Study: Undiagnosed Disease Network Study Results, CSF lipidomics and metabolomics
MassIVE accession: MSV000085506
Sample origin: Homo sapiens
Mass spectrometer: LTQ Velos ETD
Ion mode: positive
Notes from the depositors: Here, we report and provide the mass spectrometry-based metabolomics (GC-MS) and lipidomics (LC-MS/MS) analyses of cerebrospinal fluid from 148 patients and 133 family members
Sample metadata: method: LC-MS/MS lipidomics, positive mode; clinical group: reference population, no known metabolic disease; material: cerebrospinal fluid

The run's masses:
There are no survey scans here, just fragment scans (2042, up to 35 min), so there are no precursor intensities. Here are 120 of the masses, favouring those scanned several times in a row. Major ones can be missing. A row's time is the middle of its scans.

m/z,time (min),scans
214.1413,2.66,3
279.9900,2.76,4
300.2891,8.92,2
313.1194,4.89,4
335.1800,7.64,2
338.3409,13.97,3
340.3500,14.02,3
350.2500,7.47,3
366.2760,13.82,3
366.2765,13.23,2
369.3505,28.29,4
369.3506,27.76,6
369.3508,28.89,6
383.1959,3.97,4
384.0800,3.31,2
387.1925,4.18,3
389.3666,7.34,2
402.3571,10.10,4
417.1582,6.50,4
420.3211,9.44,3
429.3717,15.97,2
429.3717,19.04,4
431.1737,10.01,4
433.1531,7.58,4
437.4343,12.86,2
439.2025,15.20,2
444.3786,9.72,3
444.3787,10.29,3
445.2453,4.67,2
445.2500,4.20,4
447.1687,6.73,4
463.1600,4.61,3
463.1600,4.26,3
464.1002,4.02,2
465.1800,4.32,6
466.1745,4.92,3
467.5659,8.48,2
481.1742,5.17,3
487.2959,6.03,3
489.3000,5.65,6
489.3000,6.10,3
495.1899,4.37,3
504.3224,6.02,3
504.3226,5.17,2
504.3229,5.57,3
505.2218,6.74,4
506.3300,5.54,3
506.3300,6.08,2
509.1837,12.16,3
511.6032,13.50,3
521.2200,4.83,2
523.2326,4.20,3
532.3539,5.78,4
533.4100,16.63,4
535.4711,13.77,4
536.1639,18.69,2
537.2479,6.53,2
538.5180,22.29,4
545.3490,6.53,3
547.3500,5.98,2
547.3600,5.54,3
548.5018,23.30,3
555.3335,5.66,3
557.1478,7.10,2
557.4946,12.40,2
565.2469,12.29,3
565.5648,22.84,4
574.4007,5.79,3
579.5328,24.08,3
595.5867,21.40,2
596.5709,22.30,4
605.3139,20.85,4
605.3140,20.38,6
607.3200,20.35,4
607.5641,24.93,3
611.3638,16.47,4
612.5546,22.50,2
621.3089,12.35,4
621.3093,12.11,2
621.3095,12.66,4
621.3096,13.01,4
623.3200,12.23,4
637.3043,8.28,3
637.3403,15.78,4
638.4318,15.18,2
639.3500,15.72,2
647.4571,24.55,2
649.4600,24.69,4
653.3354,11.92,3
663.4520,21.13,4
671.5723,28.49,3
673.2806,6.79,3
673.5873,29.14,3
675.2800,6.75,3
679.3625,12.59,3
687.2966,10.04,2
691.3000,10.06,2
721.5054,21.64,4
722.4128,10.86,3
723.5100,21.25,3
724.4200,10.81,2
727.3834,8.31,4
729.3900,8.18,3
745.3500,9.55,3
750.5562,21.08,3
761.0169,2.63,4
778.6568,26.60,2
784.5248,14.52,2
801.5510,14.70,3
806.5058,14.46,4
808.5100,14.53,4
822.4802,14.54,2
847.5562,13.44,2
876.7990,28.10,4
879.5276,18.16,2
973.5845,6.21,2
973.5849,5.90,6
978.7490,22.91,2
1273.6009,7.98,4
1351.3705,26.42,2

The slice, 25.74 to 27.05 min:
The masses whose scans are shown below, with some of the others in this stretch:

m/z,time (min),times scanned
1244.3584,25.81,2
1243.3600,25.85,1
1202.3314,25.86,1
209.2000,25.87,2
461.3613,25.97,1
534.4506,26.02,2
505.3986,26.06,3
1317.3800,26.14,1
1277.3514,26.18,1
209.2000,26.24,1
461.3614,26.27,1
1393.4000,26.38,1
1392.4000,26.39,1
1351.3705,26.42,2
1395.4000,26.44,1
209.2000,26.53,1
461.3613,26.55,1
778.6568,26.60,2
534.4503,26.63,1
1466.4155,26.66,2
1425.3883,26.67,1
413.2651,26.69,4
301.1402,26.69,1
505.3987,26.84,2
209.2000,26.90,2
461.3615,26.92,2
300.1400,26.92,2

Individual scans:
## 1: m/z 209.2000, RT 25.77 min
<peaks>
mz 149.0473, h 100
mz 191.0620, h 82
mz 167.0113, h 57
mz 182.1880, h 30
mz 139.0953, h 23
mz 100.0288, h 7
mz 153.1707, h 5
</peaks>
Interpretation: The ion is C13H25N2+. A better scan would help confirm this. Some main peaks are unassigned, so the spectrum may be mixed.

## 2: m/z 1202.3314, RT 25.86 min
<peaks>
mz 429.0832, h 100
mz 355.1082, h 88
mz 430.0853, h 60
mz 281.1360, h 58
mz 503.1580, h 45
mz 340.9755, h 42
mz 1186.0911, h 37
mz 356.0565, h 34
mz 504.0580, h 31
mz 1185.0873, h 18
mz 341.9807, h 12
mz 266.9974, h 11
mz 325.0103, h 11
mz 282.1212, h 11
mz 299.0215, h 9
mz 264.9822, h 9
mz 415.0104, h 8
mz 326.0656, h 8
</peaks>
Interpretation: Likely siloxane background ion. A better scan would help confirm this.

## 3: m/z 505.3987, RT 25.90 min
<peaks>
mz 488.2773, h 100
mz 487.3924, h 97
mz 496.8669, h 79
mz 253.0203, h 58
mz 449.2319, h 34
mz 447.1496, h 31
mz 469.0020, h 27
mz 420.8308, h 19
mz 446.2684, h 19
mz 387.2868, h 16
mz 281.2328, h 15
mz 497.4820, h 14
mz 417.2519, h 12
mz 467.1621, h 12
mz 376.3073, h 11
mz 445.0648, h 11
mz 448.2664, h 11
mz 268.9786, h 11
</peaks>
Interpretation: Ion formula probably C30H53N2O4+. A better scan would help confirm this.

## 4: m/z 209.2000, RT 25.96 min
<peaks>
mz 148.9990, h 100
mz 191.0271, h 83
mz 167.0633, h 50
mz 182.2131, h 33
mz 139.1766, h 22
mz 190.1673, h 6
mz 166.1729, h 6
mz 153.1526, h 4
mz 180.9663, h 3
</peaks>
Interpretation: Ion formula probably C13H25N2+. A better scan would help confirm this. Some main peaks are unassigned, so the spectrum may be mixed.

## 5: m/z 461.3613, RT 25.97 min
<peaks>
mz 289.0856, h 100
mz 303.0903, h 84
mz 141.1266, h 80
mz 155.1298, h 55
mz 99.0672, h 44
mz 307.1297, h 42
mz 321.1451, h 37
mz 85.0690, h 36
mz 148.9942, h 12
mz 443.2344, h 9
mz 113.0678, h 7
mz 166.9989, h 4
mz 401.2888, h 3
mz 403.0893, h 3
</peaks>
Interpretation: The ion is C29H49O4+. A better scan would help confirm this. Some main peaks are unassigned, so the spectrum may be mixed.

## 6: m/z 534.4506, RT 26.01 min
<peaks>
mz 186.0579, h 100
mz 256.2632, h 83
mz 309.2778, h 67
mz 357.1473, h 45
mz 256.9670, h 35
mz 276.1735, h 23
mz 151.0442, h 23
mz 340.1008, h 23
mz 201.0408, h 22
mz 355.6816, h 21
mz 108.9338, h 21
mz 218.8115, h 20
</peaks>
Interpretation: Ion formula probably C33H60NO4+. A better scan would help confirm this.

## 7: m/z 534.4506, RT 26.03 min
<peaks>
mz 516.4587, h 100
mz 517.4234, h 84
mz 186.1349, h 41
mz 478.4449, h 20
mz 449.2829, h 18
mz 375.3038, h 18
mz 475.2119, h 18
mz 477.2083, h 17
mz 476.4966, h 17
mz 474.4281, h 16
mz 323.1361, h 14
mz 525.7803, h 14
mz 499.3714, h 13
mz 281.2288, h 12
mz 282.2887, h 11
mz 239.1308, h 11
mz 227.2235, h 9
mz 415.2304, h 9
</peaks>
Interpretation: Ion formula probably C33H60NO4+.

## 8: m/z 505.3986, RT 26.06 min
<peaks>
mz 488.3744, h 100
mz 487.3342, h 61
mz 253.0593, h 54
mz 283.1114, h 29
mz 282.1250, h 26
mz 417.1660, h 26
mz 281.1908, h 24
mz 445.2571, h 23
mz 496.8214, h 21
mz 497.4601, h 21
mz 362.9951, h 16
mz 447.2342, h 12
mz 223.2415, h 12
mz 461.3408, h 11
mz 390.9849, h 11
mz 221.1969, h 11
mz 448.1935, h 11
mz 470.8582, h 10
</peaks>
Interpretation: Ion formula probably C30H53N2O4+.

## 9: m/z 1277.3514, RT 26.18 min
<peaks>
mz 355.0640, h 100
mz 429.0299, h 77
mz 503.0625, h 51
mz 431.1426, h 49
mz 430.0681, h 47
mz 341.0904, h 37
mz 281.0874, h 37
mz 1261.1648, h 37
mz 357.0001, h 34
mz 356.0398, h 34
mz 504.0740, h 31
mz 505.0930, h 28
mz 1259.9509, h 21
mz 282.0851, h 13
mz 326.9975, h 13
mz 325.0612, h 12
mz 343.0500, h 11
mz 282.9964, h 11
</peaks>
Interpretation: Likely siloxane background ion. A better scan would help confirm this.

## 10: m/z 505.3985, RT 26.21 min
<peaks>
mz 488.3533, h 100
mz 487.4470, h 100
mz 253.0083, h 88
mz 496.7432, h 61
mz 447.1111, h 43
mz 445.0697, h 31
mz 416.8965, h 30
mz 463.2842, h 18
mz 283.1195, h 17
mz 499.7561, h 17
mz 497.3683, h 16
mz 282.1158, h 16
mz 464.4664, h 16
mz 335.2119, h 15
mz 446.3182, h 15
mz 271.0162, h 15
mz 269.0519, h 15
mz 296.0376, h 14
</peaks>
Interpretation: Ion formula probably C30H53N2O4+. A better scan would help confirm this. Some main peaks are unassigned, so the spectrum may be mixed.

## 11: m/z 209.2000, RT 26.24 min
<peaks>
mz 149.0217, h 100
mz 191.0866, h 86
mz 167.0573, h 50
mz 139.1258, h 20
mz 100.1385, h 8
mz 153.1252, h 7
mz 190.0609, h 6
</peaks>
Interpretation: The ion is C13H25N2+. A better scan would help confirm this. Some main peaks are unassigned, so the spectrum may be mixed.

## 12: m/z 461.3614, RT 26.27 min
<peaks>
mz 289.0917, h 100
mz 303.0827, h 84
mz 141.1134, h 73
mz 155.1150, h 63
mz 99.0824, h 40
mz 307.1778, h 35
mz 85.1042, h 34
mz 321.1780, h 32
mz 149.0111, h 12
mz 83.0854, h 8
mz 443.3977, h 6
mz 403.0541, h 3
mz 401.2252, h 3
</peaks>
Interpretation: Ion formula probably C29H49O4+. Another ion of the same compound would help confirm this. Some main peaks are unassigned, so the spectrum may be mixed.

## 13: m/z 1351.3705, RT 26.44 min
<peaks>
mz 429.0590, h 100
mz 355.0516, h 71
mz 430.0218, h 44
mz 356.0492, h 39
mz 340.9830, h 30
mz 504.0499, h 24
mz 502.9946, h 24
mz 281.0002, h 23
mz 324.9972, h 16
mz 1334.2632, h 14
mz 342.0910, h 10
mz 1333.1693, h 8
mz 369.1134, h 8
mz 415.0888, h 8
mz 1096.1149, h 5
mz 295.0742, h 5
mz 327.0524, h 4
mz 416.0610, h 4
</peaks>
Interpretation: Likely siloxane background ion. A better scan would help confirm this.

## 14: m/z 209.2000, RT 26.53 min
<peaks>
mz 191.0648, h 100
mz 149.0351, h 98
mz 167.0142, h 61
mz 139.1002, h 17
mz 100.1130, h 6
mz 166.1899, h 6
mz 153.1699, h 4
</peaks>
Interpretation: Ion formula probably C13H25N2+. A better scan would help confirm this. Some main peaks are unassigned, so the spectrum may be mixed.

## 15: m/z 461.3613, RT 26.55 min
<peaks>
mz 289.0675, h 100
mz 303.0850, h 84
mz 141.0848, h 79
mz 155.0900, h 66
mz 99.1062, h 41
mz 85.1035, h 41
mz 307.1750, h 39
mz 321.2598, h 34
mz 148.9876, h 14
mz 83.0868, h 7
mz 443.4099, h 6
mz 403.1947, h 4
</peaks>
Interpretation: Ion formula probably C29H49O4+. A better scan would help confirm this. Some main peaks are unassigned, so the spectrum may be mixed.

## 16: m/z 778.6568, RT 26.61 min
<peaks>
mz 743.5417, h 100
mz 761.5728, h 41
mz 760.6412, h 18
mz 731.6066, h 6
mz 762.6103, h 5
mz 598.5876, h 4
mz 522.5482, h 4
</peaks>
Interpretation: Ion formula probably C47H88NO7+. A better scan would help confirm this. Some main peaks are unassigned, so the spectrum may be mixed.

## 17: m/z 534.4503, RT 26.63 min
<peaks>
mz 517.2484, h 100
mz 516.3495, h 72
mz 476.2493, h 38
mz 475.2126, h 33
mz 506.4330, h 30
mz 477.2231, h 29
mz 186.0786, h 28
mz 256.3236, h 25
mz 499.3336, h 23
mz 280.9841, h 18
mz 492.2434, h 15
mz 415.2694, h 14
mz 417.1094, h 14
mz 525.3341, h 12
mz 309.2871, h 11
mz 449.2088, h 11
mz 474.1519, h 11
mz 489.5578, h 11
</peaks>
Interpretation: Ion formula probably C33H60NO4+. A better scan would help confirm this.

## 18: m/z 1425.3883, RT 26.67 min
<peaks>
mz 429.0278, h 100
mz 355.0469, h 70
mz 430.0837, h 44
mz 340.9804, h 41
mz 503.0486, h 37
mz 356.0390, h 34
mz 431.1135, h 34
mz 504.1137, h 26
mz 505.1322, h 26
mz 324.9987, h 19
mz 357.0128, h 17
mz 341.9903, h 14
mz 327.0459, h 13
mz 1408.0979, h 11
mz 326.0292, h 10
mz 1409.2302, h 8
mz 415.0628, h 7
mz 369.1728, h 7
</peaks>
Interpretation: Likely siloxane background ion. A better scan would help confirm this.

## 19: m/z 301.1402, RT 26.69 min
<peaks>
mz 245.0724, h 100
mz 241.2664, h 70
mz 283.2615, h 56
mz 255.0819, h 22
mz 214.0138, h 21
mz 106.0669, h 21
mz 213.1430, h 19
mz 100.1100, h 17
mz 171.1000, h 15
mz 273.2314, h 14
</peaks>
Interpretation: The ion is C16H22NaO4+. Another ion of the same compound would help confirm this.

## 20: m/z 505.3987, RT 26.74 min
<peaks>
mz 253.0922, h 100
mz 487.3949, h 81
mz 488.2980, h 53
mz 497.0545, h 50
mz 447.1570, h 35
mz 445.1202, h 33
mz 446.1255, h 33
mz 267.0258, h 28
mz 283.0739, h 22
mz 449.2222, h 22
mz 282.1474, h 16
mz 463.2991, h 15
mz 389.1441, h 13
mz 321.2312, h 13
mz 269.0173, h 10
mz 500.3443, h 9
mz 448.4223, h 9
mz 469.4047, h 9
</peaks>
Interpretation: Ion formula probably C30H53N2O4+. A better scan would help confirm this.

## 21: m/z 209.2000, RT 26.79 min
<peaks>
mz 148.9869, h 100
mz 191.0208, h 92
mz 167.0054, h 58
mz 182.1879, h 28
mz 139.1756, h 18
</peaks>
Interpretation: Ion formula probably C13H25N2+. A better scan would help confirm this. Some main peaks are unassigned, so the spectrum may be mixed.

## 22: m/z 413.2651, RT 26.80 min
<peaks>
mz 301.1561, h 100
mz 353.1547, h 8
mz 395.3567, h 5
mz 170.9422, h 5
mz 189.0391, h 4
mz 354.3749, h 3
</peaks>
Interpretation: The ion is C24H38NaO4+. Another ion of the same compound would help confirm this.

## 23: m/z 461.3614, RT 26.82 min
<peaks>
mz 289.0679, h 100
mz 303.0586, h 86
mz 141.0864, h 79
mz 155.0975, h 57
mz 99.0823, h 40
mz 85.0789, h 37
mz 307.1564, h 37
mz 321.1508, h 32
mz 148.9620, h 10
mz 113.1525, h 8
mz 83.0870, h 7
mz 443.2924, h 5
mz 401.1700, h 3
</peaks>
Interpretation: Ion formula probably C29H49O4+. A better scan would help confirm this. Some main peaks are unassigned, so the spectrum may be mixed.

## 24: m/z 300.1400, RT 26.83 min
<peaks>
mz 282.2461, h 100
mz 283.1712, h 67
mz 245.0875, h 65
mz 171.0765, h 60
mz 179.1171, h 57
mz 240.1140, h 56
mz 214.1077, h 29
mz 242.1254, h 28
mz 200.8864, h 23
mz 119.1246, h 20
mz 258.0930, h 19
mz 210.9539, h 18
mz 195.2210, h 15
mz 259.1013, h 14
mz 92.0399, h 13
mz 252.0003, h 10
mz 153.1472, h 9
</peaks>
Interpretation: Losses from the precursor: C3H6 to 258.0930. No formula scored well. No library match.

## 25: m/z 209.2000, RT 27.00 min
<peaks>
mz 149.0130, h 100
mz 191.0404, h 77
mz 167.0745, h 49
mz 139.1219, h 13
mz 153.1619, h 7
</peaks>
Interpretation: Ion formula probably C13H25N2+. A better scan would help confirm this. Some main peaks are unassigned, so the spectrum may be mixed.

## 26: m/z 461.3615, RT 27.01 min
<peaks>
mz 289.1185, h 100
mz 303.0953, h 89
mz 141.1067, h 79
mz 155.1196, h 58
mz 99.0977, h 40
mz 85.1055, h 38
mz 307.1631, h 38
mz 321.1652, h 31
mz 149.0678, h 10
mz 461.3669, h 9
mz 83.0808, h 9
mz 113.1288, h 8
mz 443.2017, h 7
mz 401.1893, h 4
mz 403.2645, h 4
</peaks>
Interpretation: Ion formula probably C29H49O4+. Another ion of the same compound would help confirm this. Some main peaks are unassigned, so the spectrum may be mixed.

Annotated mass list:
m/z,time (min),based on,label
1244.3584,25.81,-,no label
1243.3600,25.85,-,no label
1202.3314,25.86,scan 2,probably a siloxane background ion
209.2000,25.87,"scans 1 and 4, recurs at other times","probably C13H25N2+ (the spectrum may be mixed) (perhaps background, or a peak's tail)"
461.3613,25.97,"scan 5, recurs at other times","probably C29H49O4+ (the spectrum may be mixed) (perhaps background, or a peak's tail)"
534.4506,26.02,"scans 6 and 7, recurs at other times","tentatively C33H60NO4+ (perhaps background, or a peak's tail)"
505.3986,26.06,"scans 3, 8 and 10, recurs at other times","tentatively C30H53N2O4+ (perhaps background, or a peak's tail)"
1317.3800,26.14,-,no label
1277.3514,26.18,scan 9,probably a siloxane background ion
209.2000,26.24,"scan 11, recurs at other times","probably C13H25N2+ (the spectrum may be mixed) (perhaps background, or a peak's tail)"
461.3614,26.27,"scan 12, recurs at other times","tentatively C29H49O4+ (the spectrum may be mixed) (perhaps background, or a peak's tail)"
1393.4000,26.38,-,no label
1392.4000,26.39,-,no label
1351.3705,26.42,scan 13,probably a siloxane background ion
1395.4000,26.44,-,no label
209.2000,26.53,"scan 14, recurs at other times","tentatively C13H25N2+ (the spectrum may be mixed) (perhaps background, or a peak's tail)"
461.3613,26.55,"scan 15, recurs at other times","tentatively C29H49O4+ (the spectrum may be mixed) (perhaps background, or a peak's tail)"
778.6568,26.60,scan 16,tentatively C47H88NO7+ (the spectrum may be mixed)
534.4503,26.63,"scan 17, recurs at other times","tentatively C33H60NO4+ (perhaps background, or a peak's tail)"
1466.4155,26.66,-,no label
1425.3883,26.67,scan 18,probably a siloxane background ion
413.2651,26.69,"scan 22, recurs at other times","probably C24H38NaO4+ (perhaps background, or a peak's tail)"
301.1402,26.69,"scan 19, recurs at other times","probably C16H22NaO4+ (perhaps background, or a peak's tail)"
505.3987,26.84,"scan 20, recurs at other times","tentatively C30H53N2O4+ (perhaps background, or a peak's tail)"
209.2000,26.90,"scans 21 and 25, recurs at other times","tentatively C13H25N2+ (the spectrum may be mixed) (perhaps background, or a peak's tail)"
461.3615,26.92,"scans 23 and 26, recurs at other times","tentatively C29H49O4+ (the spectrum may be mixed) (perhaps background, or a peak's tail)"
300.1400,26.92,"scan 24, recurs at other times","no label (perhaps background, or a peak's tail)"